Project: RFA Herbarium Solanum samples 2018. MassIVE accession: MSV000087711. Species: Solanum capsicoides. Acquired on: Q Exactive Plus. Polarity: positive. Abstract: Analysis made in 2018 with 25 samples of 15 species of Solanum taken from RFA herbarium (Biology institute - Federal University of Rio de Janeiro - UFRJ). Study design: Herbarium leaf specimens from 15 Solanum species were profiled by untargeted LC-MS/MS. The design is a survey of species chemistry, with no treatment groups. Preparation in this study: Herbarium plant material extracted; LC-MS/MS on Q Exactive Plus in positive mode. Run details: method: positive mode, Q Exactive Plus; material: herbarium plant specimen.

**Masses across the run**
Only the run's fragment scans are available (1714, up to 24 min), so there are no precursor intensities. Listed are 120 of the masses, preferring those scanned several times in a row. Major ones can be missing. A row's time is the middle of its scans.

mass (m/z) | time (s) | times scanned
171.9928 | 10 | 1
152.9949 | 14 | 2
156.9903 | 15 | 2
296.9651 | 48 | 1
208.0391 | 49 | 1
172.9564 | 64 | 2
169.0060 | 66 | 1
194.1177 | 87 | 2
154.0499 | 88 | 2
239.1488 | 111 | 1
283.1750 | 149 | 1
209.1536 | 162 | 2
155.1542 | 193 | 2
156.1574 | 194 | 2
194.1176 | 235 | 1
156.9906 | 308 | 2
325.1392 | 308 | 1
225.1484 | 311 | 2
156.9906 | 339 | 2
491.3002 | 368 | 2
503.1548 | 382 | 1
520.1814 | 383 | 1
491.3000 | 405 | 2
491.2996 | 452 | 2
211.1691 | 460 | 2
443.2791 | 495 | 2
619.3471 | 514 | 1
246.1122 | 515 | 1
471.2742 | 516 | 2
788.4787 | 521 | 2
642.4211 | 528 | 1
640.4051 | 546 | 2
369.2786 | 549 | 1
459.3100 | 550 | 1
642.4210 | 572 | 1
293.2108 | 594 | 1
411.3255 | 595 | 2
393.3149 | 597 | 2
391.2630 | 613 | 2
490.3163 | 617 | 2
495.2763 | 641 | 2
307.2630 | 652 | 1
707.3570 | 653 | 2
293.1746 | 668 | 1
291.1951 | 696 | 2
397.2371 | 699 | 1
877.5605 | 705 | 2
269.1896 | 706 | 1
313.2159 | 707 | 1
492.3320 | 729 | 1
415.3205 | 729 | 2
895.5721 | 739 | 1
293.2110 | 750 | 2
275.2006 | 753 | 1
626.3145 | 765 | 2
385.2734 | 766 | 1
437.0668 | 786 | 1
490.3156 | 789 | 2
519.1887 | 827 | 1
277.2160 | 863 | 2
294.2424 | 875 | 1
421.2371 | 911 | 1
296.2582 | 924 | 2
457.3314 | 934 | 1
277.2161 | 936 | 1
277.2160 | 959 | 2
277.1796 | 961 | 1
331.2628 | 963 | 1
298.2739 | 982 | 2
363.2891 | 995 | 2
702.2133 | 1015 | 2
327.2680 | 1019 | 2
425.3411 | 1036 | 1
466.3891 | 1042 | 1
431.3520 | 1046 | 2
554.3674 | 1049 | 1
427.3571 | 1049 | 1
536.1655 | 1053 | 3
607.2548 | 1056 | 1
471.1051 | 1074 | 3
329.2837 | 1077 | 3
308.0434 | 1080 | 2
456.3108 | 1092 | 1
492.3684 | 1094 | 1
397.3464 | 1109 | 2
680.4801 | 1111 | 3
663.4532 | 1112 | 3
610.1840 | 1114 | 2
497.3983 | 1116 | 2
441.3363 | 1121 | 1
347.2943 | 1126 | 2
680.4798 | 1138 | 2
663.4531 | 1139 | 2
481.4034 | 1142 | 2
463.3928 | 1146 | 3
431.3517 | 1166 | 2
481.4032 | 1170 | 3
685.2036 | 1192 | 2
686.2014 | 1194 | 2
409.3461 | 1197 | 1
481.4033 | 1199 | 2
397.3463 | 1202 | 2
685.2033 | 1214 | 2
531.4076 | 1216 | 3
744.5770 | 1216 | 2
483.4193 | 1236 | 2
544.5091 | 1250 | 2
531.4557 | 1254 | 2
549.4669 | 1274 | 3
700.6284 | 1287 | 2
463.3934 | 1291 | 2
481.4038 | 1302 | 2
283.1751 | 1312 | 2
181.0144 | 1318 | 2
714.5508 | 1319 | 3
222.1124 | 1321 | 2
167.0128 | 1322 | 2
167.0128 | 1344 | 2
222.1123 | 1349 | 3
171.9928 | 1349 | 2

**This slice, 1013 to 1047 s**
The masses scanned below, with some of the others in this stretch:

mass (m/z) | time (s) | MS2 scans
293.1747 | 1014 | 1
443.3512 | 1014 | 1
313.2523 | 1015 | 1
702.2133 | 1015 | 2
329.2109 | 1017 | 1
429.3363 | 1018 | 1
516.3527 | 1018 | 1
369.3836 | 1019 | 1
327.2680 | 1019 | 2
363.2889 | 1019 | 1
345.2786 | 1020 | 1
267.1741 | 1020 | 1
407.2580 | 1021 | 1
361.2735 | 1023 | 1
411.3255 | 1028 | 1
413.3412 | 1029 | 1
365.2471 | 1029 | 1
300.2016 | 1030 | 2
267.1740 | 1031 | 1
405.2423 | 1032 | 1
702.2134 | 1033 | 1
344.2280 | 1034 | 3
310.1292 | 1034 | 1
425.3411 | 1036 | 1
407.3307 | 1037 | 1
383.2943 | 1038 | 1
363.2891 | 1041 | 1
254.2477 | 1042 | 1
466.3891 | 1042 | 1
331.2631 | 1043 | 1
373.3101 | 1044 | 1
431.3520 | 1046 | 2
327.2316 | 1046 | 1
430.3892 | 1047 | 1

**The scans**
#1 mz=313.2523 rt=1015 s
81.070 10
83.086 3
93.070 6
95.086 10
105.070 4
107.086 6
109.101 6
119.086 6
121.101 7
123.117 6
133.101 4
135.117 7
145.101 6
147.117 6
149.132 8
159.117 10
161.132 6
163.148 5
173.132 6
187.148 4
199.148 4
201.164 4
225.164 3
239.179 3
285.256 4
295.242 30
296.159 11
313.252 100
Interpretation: Ion formula C22H33O+; adduct and structure open. Estimated probability 0.98.
Peaks: 313.252: C22H33O+ (precursor) | 295.242: C22H31+ (H2O lost) | 239.179: C18H23+ (C4H10O lost) | 225.164: C17H21+ (C5H12O lost) | 201.164: C15H21+ | 199.148: C15H19+ | 187.148: C14H19+ | 173.132: C13H17+ | 163.148: C12H19+ | 161.132: C12H17+ | 159.117: C12H15+ | 149.132: C11H17+ | 147.117: C11H15+ | 145.101: C11H13+ | 135.117: C10H15+ | 133.101: C10H13+ | 123.117: C9H15+ | 119.086: C9H11+ | 109.101: C8H13+ | 107.086: C8H11+ | 105.070: C8H9+ | 95.086: C7H11+ | 93.070: C7H9+ | 83.086: C6H11+ | 81.070: C6H9+
Structure candidates, most likely first: CC(C=O)C1CCC2C3=CC=C4CCCCC4(C)C3CCC21C as [M+H]+, p=11% | CC(C=O)C1CCC2C3CC=C4CC(O)CCC4(C)C3CCC12C as [M+H-H2O]+, p=8% | CC(=O)C1CCC2C3=CC=C4CC(C)CCC4(C)C3CCC12C as [M+H]+, p=4% | CC(=O)C1C(C)CC2C3CCC4CC=CCC4(C)C3=CCC21C as [M+H]+, p=4% | other, p=73%

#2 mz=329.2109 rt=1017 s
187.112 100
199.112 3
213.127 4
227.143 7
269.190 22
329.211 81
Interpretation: Ion formula C21H29O3+; adduct and structure open. Estimated probability 1.00. Class: Prenol lipids.
Peaks: 329.211: C21H29O3+ (precursor) | 269.190: C19H25O+ (C2H4O2 lost) | 227.143: C16H19O+ | 187.112: C13H15O+

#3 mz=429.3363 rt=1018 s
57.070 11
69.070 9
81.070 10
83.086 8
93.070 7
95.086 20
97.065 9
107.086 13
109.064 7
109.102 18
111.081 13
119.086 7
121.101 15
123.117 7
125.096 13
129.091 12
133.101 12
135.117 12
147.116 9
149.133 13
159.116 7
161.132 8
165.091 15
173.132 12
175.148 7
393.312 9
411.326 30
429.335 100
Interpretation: Ion formula C28H45O3+; adduct and structure open. Estimated probability 1.00.
Peaks: 429.335: C28H45O3+ (precursor) | 411.326: C28H43O2+ (H2O lost) | 175.148: C13H19+ | 173.132: C13H17+ | 165.091: C10H13O2+ | 161.132: C12H17+ | 159.116: C12H15+ | 149.133: C11H17+ | 147.116: C11H15+ | 135.117: C10H15+ | 133.101: C10H13+ | 129.091: C7H13O2+ | 125.096: C8H13O+ | 123.117: C9H15+ | 119.086: C9H11+ | 111.081: C7H11O+ | 109.102: C8H13+ | 109.064: C7H9O+ | 107.086: C8H11+ | 97.065: C6H9O+ | 95.086: C7H11+ | 93.070: C7H9+ | 83.086: C6H11+ | 81.070: C6H9+ | 69.070: C5H9+ | 57.070: C4H9+
Structure candidates, most likely first: Ergosterol peroxide, CC(C)C(C)C=CC(C)C1CCC2C1(C)CCC1C23C=CC2(CC(O)CCC12C)OO3 as [M+H]+, p=27% | C=C1CCC(O)CC1=CC=C1CCCC2(C)C1CCC2C(C)C=CC(C)(O)C(C)(C)O as [M+H]+, p=10% | CC(CCC(=O)OC(C)(C)C)C1CCC2C3C(=O)CC4CC(O)CCC4(C)C3CCC12C as [M+H-H2O]+, p=8% | other, p=55%

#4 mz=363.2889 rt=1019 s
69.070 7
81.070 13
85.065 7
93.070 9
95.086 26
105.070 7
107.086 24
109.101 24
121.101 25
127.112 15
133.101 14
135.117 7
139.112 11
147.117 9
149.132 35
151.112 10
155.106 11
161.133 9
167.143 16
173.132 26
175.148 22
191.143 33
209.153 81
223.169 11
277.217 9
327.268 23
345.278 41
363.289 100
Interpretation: Ion formula probably C23H39O3+. Estimated probability 0.87.
Peaks: 363.289: C23H39O3+ (precursor) | 345.278: C23H37O2+ (H2O lost) | 327.268: C23H35O+ (2 H2O lost) | 277.217: C18H29O2+ (C5H10O lost) | 223.169: C14H23O2+ | 209.153: C13H21O2+ | 191.143: C13H19O+ | 175.148: C13H19+ | 173.132: C13H17+ | 167.143: C11H19O+ | 161.133: C12H17+ | 155.106: C9H15O2+ | 151.112: C10H15O+ | 149.132: C11H17+ | 147.117: C11H15+ | 139.112: C9H15O+ | 135.117: C10H15+ | 133.101: C10H13+ | 127.112: C8H15O+ | 109.101: C8H13+ | 107.086: C8H11+ | 105.070: C8H9+ | 95.086: C7H11+ | 93.070: C7H9+ | 85.065: C5H9O+ | 81.070: C6H9+ | 69.070: C5H9+

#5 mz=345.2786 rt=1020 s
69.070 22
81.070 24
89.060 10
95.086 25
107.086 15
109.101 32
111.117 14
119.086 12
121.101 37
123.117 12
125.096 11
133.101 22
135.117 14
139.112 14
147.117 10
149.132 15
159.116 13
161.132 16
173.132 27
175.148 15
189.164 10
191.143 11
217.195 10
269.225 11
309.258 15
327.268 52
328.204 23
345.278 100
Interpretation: Ion formula C23H37O2+; adduct and structure open. Estimated probability 0.98.
Peaks: 345.278: C23H37O2+ (precursor) | 327.268: C23H35O+ (H2O lost) | 309.258: C23H33+ (2 H2O lost) | 269.225: C20H29+ (C3H8O2 lost) | 217.195: C16H25+ | 191.143: C13H19O+ | 189.164: C14H21+ | 175.148: C13H19+ | 173.132: C13H17+ | 161.132: C12H17+ | 159.116: C12H15+ | 149.132: C11H17+ | 147.117: C11H15+ | 139.112: C9H15O+ | 135.117: C10H15+ | 133.101: C10H13+ | 125.096: C8H13O+ | 123.117: C9H15+ | 119.086: C9H11+ | 111.117: C8H15+ | 109.101: C8H13+ | 107.086: C8H11+ | 95.086: C7H11+ | 81.070: C6H9+ | 69.070: C5H9+

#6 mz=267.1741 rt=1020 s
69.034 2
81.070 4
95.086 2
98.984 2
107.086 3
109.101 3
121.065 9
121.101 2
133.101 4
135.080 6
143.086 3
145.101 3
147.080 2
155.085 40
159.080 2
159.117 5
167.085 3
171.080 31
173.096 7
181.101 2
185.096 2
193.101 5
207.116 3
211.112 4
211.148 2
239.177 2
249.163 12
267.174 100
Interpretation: Ion formula C19H23O+; adduct and structure open. Estimated probability 1.00. Class: Steroids and steroid derivatives.
Peaks: 267.174: C19H23O+ (precursor) | 249.163: C19H21+ (H2O lost) | 211.148: C16H19+ (C3H4O lost) | 211.112: C15H15O+ (C4H8 lost) | 207.116: C16H15+ (C3H8O lost) | 193.101: C15H13+ (C4H10O lost) | 181.101: C14H13+ (C5H10O lost) | 173.096: C12H13O+ (C7H10 lost) | 171.080: C12H11O+ (C7H12 lost) | 167.085: C13H11+ | 159.117: C12H15+ | 159.080: C11H11O+ | 155.085: C12H11+ | 147.080: C10H11O+ | 145.101: C11H13+ | 143.086: C11H11+ | 135.080: C9H11O+ | 133.101: C10H13+ | 121.065: C8H9O+ | 109.101: C8H13+ | 107.086: C8H11+ | 95.086: C7H11+ | 81.070: C6H9+ | 69.034: C4H5O+

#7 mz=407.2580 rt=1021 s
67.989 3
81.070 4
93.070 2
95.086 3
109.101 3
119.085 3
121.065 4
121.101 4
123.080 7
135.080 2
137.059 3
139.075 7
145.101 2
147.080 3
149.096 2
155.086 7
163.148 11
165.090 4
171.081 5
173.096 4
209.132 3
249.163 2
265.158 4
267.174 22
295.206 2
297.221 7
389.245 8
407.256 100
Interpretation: Ion formula probably C27H35O3+. Estimated probability 0.82.
Peaks: 407.256: C27H35O3+ (precursor) | 297.221: C21H29O+ | 295.206: C21H27O+ | 267.174: C19H23O+ | 265.158: C19H21O+ | 249.163: C19H21+ | 209.132: C16H17+ | 173.096: C12H13O+ | 171.081: C12H11O+ | 165.090: C10H13O2+ | 163.148: C12H19+ | 155.086: C12H11+ | 149.096: C10H13O+ | 147.080: C10H11O+ | 145.101: C11H13+ | 139.075: C8H11O2+ | 137.059: C8H9O2+ | 135.080: C9H11O+ | 123.080: C8H11O+ | 121.065: C8H9O+ | 119.085: C9H11+ | 109.101: C8H13+ | 95.086: C7H11+ | 93.070: C7H9+ | 81.070: C6H9+ | 67.989: C3O2+•

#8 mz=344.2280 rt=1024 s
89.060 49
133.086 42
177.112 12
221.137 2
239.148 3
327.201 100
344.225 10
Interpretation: [M+NH4]+ of C14H30O8: heptaethylene glycol, OCCOCCOCCOCCOCCOCCOCCO. Estimated probability 0.94. Class: Organooxygen compounds.
Peaks: 344.225: C14H34NO8+ (precursor) | 327.201: C14H31O8+ (NH3 lost) | 177.112: C8H17O4+ (*CCOCCOCCOCCO) | 133.086: C6H13O3+ (*CCOCCOCCO) | 89.060: C4H9O2+ (*CCOCCO)
Structure candidates for C14H30O8 [M+NH4]+, most likely first: heptaethylene glycol, OCCOCCOCCOCCOCCOCCOCCO, p=94% | other, p=6%

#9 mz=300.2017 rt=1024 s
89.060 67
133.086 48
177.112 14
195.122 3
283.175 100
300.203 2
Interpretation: [M+NH4]+ of C12H26O7: Hexaethylene glycol, OCCOCCOCCOCCOCCOCCO. Estimated probability 0.94. Class: Organooxygen compounds.
Peaks: 300.203: C12H30NO7+ (precursor) | 283.175: C12H27O7+ (NH3 lost) | 133.086: C6H13O3+ (*CCOCCOCCO) | 89.060: C4H9O2+ (*CCOCCO)
Structure candidates for C12H26O7 [M+NH4]+, most likely first: Hexaethylene glycol, OCCOCCOCCOCCOCCOCCO, p=94% | other, p=6%

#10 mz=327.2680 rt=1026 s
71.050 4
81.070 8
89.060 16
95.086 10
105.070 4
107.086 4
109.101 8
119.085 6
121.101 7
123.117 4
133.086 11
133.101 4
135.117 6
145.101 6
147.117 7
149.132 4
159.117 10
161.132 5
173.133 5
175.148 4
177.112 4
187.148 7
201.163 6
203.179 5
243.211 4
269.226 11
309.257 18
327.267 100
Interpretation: Ion formula probably C23H35O+. Estimated probability 0.78.
Peaks: 327.267: C23H35O+ (precursor) | 309.257: C23H33+ (H2O lost) | 269.226: C20H29+ (C3H6O lost) | 243.211: C18H27+ (C5H8O lost) | 203.179: C15H23+ | 201.163: C15H21+ | 187.148: C14H19+ | 175.148: C13H19+ | 173.133: C13H17+ | 161.132: C12H17+ | 159.117: C12H15+ | 149.132: C11H17+ | 147.117: C11H15+ | 145.101: C11H13+ | 135.117: C10H15+ | 133.101: C10H13+ | 123.117: C9H15+ | 119.085: C9H11+ | 109.101: C8H13+ | 107.086: C8H11+ | 105.070: C8H9+ | 95.086: C7H11+ | 81.070: C6H9+ | 71.050: C4H7O+

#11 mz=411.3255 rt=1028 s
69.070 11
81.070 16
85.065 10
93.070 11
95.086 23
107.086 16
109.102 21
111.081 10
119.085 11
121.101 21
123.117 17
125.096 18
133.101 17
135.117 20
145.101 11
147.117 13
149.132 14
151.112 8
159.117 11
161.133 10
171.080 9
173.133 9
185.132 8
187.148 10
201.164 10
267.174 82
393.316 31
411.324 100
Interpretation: Ion formula C28H43O2+; adduct and structure open. Estimated probability 1.00.
Peaks: 411.324: C28H43O2+ (precursor) | 393.316: C28H41O+ (H2O lost) | 267.174: C19H23O+ | 201.164: C15H21+ | 187.148: C14H19+ | 185.132: C14H17+ | 173.133: C13H17+ | 171.080: C12H11O+ | 161.133: C12H17+ | 159.117: C12H15+ | 151.112: C10H15O+ | 149.132: C11H17+ | 147.117: C11H15+ | 145.101: C11H13+ | 135.117: C10H15+ | 133.101: C10H13+ | 125.096: C8H13O+ | 123.117: C9H15+ | 119.085: C9H11+ | 111.081: C7H11O+ | 109.102: C8H13+ | 107.086: C8H11+ | 95.086: C7H11+ | 93.070: C7H9+ | 85.065: C5H9O+ | 81.070: C6H9+ | 69.070: C5H9+
Structure candidates for C28H44O3 [M+H-H2O]+, most likely first: Ergosterol peroxide, CC(C)C(C)C=CC(C)C1CCC2C1(C)CCC1C23C=CC2(CC(O)CCC12C)OO3, p=14% | other, p=86%

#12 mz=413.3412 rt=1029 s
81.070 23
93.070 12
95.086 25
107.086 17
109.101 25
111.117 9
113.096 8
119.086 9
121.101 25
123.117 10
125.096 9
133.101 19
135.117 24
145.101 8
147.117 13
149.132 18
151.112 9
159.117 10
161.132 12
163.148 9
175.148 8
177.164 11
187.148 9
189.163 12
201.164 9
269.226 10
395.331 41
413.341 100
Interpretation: Ion formula probably C28H45O2+. Estimated probability 0.76.
Peaks: 413.341: C28H45O2+ (precursor) | 395.331: C28H43O+ (H2O lost) | 269.226: C20H29+ | 201.164: C15H21+ | 189.163: C14H21+ | 187.148: C14H19+ | 177.164: C13H21+ | 175.148: C13H19+ | 163.148: C12H19+ | 161.132: C12H17+ | 159.117: C12H15+ | 151.112: C10H15O+ | 149.132: C11H17+ | 147.117: C11H15+ | 145.101: C11H13+ | 135.117: C10H15+ | 133.101: C10H13+ | 125.096: C8H13O+ | 123.117: C9H15+ | 119.086: C9H11+ | 113.096: C7H13O+ | 111.117: C8H15+ | 109.101: C8H13+ | 107.086: C8H11+ | 95.086: C7H11+ | 93.070: C7H9+ | 81.070: C6H9+

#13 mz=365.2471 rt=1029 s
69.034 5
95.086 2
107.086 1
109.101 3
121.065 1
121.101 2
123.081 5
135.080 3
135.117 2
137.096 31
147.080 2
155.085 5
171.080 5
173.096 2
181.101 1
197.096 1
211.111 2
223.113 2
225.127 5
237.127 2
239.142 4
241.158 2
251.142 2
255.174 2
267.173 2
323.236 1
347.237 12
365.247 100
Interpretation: Ion formula C25H33O2+; adduct and structure open. Estimated probability 0.98.
Peaks: 365.247: C25H33O2+ (precursor) | 347.237: C25H31O+ (H2O lost) | 323.236: C23H31O+ (C2H2O lost) | 267.173: C19H23O+ (C6H10O lost) | 255.174: C18H23O+ | 251.142: C18H19O+ | 241.158: C17H21O+ | 237.127: C17H17O+ | 225.127: C16H17O+ | 211.111: C15H15O+ | 197.096: C14H13O+ | 181.101: C14H13+ | 173.096: C12H13O+ | 171.080: C12H11O+ | 155.085: C12H11+ | 147.080: C10H11O+ | 137.096: C9H13O+ | 135.117: C10H15+ | 135.080: C9H11O+ | 123.081: C8H11O+ | 121.065: C8H9O+ | 109.101: C8H13+ | 107.086: C8H11+ | 95.086: C7H11+ | 69.034: C4H5O+

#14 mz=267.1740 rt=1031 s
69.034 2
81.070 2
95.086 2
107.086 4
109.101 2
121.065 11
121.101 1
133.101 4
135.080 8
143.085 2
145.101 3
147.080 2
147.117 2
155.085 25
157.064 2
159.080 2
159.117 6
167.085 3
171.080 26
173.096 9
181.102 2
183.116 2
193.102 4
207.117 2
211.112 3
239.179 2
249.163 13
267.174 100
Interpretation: Ion formula C19H23O+; adduct and structure open. Estimated probability 1.00. Class: Steroids and steroid derivatives.
Peaks: 267.174: C19H23O+ (precursor) | 249.163: C19H21+ (H2O lost) | 239.179: C18H23+ (CO lost) | 211.112: C15H15O+ (C4H8 lost) | 207.117: C16H15+ (C3H8O lost) | 193.102: C15H13+ (C4H10O lost) | 183.116: C14H15+ (C5H8O lost) | 181.102: C14H13+ (C5H10O lost) | 173.096: C12H13O+ (C7H10 lost) | 171.080: C12H11O+ (C7H12 lost) | 167.085: C13H11+ | 159.117: C12H15+ | 159.080: C11H11O+ | 157.064: C11H9O+ | 155.085: C12H11+ | 147.117: C11H15+ | 147.080: C10H11O+ | 145.101: C11H13+ | 143.085: C11H11+ | 135.080: C9H11O+ | 133.101: C10H13+ | 121.065: C8H9O+ | 109.101: C8H13+ | 107.086: C8H11+ | 95.086: C7H11+ | 81.070: C6H9+ | 69.034: C4H5O+

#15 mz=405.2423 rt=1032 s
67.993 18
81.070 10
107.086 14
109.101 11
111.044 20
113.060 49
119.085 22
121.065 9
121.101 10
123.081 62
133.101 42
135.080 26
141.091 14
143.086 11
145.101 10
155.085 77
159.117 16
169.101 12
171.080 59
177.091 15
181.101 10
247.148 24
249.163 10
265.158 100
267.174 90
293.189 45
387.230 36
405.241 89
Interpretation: Ion formula probably C27H33O3+. Estimated probability 0.63.
Peaks: 405.241: C27H33O3+ (precursor) | 293.189: C21H25O+ | 267.174: C19H23O+ | 265.158: C19H21O+ | 247.148: C19H19+ | 181.101: C14H13+ | 177.091: C11H13O2+ | 171.080: C12H11O+ | 169.101: C13H13+ | 159.117: C12H15+ | 155.085: C12H11+ | 145.101: C11H13+ | 143.086: C11H11+ | 141.091: C8H13O2+ | 135.080: C9H11O+ | 133.101: C10H13+ | 123.081: C8H11O+ | 121.065: C8H9O+ | 119.085: C9H11+ | 113.060: C6H9O2+ | 111.044: C6H7O2+ | 109.101: C8H13+ | 107.086: C8H11+ | 81.070: C6H9+

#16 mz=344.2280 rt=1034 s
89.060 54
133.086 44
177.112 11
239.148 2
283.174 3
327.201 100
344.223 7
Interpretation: [M+NH4]+ of C14H30O8: heptaethylene glycol, OCCOCCOCCOCCOCCOCCOCCO. Estimated probability 0.94. Class: Organooxygen compounds.
Peaks: 327.201: C14H31O8+ (NH3 lost) | 177.112: C8H17O4+ (*CCOCCOCCOCCO) | 133.086: C6H13O3+ (*CCOCCOCCO) | 89.060: C4H9O2+ (*CCOCCO)
Structure candidates for C14H30O8 [M+NH4]+, most likely first: heptaethylene glycol, OCCOCCOCCOCCOCCOCCOCCO, p=94% | other, p=6%

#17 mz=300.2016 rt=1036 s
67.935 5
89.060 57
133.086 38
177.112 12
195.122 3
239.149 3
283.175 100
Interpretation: [M+NH4]+ of C12H26O7: Hexaethylene glycol, OCCOCCOCCOCCOCCOCCO. Estimated probability 0.94. Class: Organooxygen compounds.
Peaks: 283.175: C12H27O7+ (NH3 lost) | 133.086: C6H13O3+ (*CCOCCOCCO) | 89.060: C4H9O2+ (*CCOCCO)
Structure candidates for C12H26O7 [M+NH4]+, most likely first: Hexaethylene glycol, OCCOCCOCCOCCOCCOCCO, p=94% | other, p=6%

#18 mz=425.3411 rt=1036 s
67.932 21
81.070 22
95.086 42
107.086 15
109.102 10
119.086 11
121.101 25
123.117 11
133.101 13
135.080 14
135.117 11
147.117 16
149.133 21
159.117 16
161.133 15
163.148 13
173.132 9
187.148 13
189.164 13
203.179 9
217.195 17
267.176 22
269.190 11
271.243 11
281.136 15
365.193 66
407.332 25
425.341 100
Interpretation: Ion formula probably C29H45O2+. Another ion of the same compound would help confirm this. Estimated probability 0.73.
Peaks: 425.341: C29H45O2+ (precursor) | 407.332: C29H43O+ (H2O lost) | 271.243: C20H31+ | 269.190: C19H25O+ | 217.195: C16H25+ | 203.179: C15H23+ | 189.164: C14H21+ | 187.148: C14H19+ | 173.132: C13H17+ | 163.148: C12H19+ | 161.133: C12H17+ | 159.117: C12H15+ | 149.133: C11H17+ | 147.117: C11H15+ | 135.117: C10H15+ | 135.080: C9H11O+ | 133.101: C10H13+ | 123.117: C9H15+ | 119.086: C9H11+ | 109.102: C8H13+ | 107.086: C8H11+ | 95.086: C7H11+ | 81.070: C6H9+

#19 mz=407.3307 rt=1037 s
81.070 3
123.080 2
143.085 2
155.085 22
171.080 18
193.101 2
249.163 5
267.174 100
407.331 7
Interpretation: Ion formula probably C29H43O+. Estimated probability 0.79.
Peaks: 407.331: C29H43O+ (precursor) | 267.174: C19H23O+ | 249.163: C19H21+ | 171.080: C12H11O+ | 155.085: C12H11+

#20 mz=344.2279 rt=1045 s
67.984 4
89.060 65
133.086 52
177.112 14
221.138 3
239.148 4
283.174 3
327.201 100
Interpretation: [M+NH4]+ of C14H30O8: heptaethylene glycol, OCCOCCOCCOCCOCCOCCOCCO. Estimated probability 0.94. Class: Organooxygen compounds.
Peaks: 327.201: C14H31O8+ (NH3 lost) | 177.112: C8H17O4+ (*CCOCCOCCOCCO) | 133.086: C6H13O3+ (*CCOCCOCCO) | 89.060: C4H9O2+ (*CCOCCO)
Structure candidates for C14H30O8 [M+NH4]+, most likely first: heptaethylene glycol, OCCOCCOCCOCCOCCOCCOCCO, p=94% | other, p=6%

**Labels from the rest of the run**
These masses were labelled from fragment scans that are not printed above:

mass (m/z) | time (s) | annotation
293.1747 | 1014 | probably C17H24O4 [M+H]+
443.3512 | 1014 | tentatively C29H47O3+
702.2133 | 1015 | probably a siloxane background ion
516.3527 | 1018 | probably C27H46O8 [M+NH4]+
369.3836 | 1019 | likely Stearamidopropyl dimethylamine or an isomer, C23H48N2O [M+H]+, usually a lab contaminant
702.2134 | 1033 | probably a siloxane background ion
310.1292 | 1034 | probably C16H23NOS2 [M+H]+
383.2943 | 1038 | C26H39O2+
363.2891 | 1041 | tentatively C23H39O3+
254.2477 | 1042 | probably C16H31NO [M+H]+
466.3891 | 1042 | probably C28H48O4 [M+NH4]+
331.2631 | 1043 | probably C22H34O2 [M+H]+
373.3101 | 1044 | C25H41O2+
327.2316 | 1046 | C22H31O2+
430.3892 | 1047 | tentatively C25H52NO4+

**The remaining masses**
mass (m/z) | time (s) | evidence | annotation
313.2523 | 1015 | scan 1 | C22H33O+
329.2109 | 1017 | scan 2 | C21H29O3+
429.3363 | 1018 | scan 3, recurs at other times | C28H45O3+ (perhaps background, or a peak's tail)
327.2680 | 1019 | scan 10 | tentatively C23H35O+
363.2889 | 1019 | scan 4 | tentatively C23H39O3+
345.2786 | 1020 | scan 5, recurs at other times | C23H37O2+ (perhaps background, or a peak's tail)
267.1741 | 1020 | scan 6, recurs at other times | C19H23O+ (perhaps background, or a peak's tail)
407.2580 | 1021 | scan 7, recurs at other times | tentatively C27H35O3+ (perhaps background, or a peak's tail)
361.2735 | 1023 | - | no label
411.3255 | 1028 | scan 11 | C28H43O2+
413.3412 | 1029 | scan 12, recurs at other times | tentatively C28H45O2+ (perhaps background, or a peak's tail)
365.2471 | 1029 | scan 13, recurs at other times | C25H33O2+ (perhaps background, or a peak's tail)
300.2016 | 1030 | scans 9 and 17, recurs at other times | Hexaethylene glycol, C12H26O7 [M+NH4]+, usually a lab contaminant (perhaps background, or a peak's tail)
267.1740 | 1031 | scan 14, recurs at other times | C19H23O+ (perhaps background, or a peak's tail)
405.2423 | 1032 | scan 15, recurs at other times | tentatively C27H33O3+ (perhaps background, or a peak's tail)
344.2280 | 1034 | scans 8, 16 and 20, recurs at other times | heptaethylene glycol, C14H30O8 [M+NH4]+, usually a lab contaminant (perhaps background, or a peak's tail)
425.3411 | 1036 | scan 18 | tentatively C29H45O2+
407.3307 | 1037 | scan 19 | tentatively C29H43O+
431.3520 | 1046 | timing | probably [M+H-H2O]+ of the molecule that gives 466.3891 (C28H48O4)

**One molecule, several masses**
- At 1042 s, 2 masses probably come from one molecule, C28H48O4: 466.3891 [M+NH4]+ and 431.3520 [M+H-H2O]+.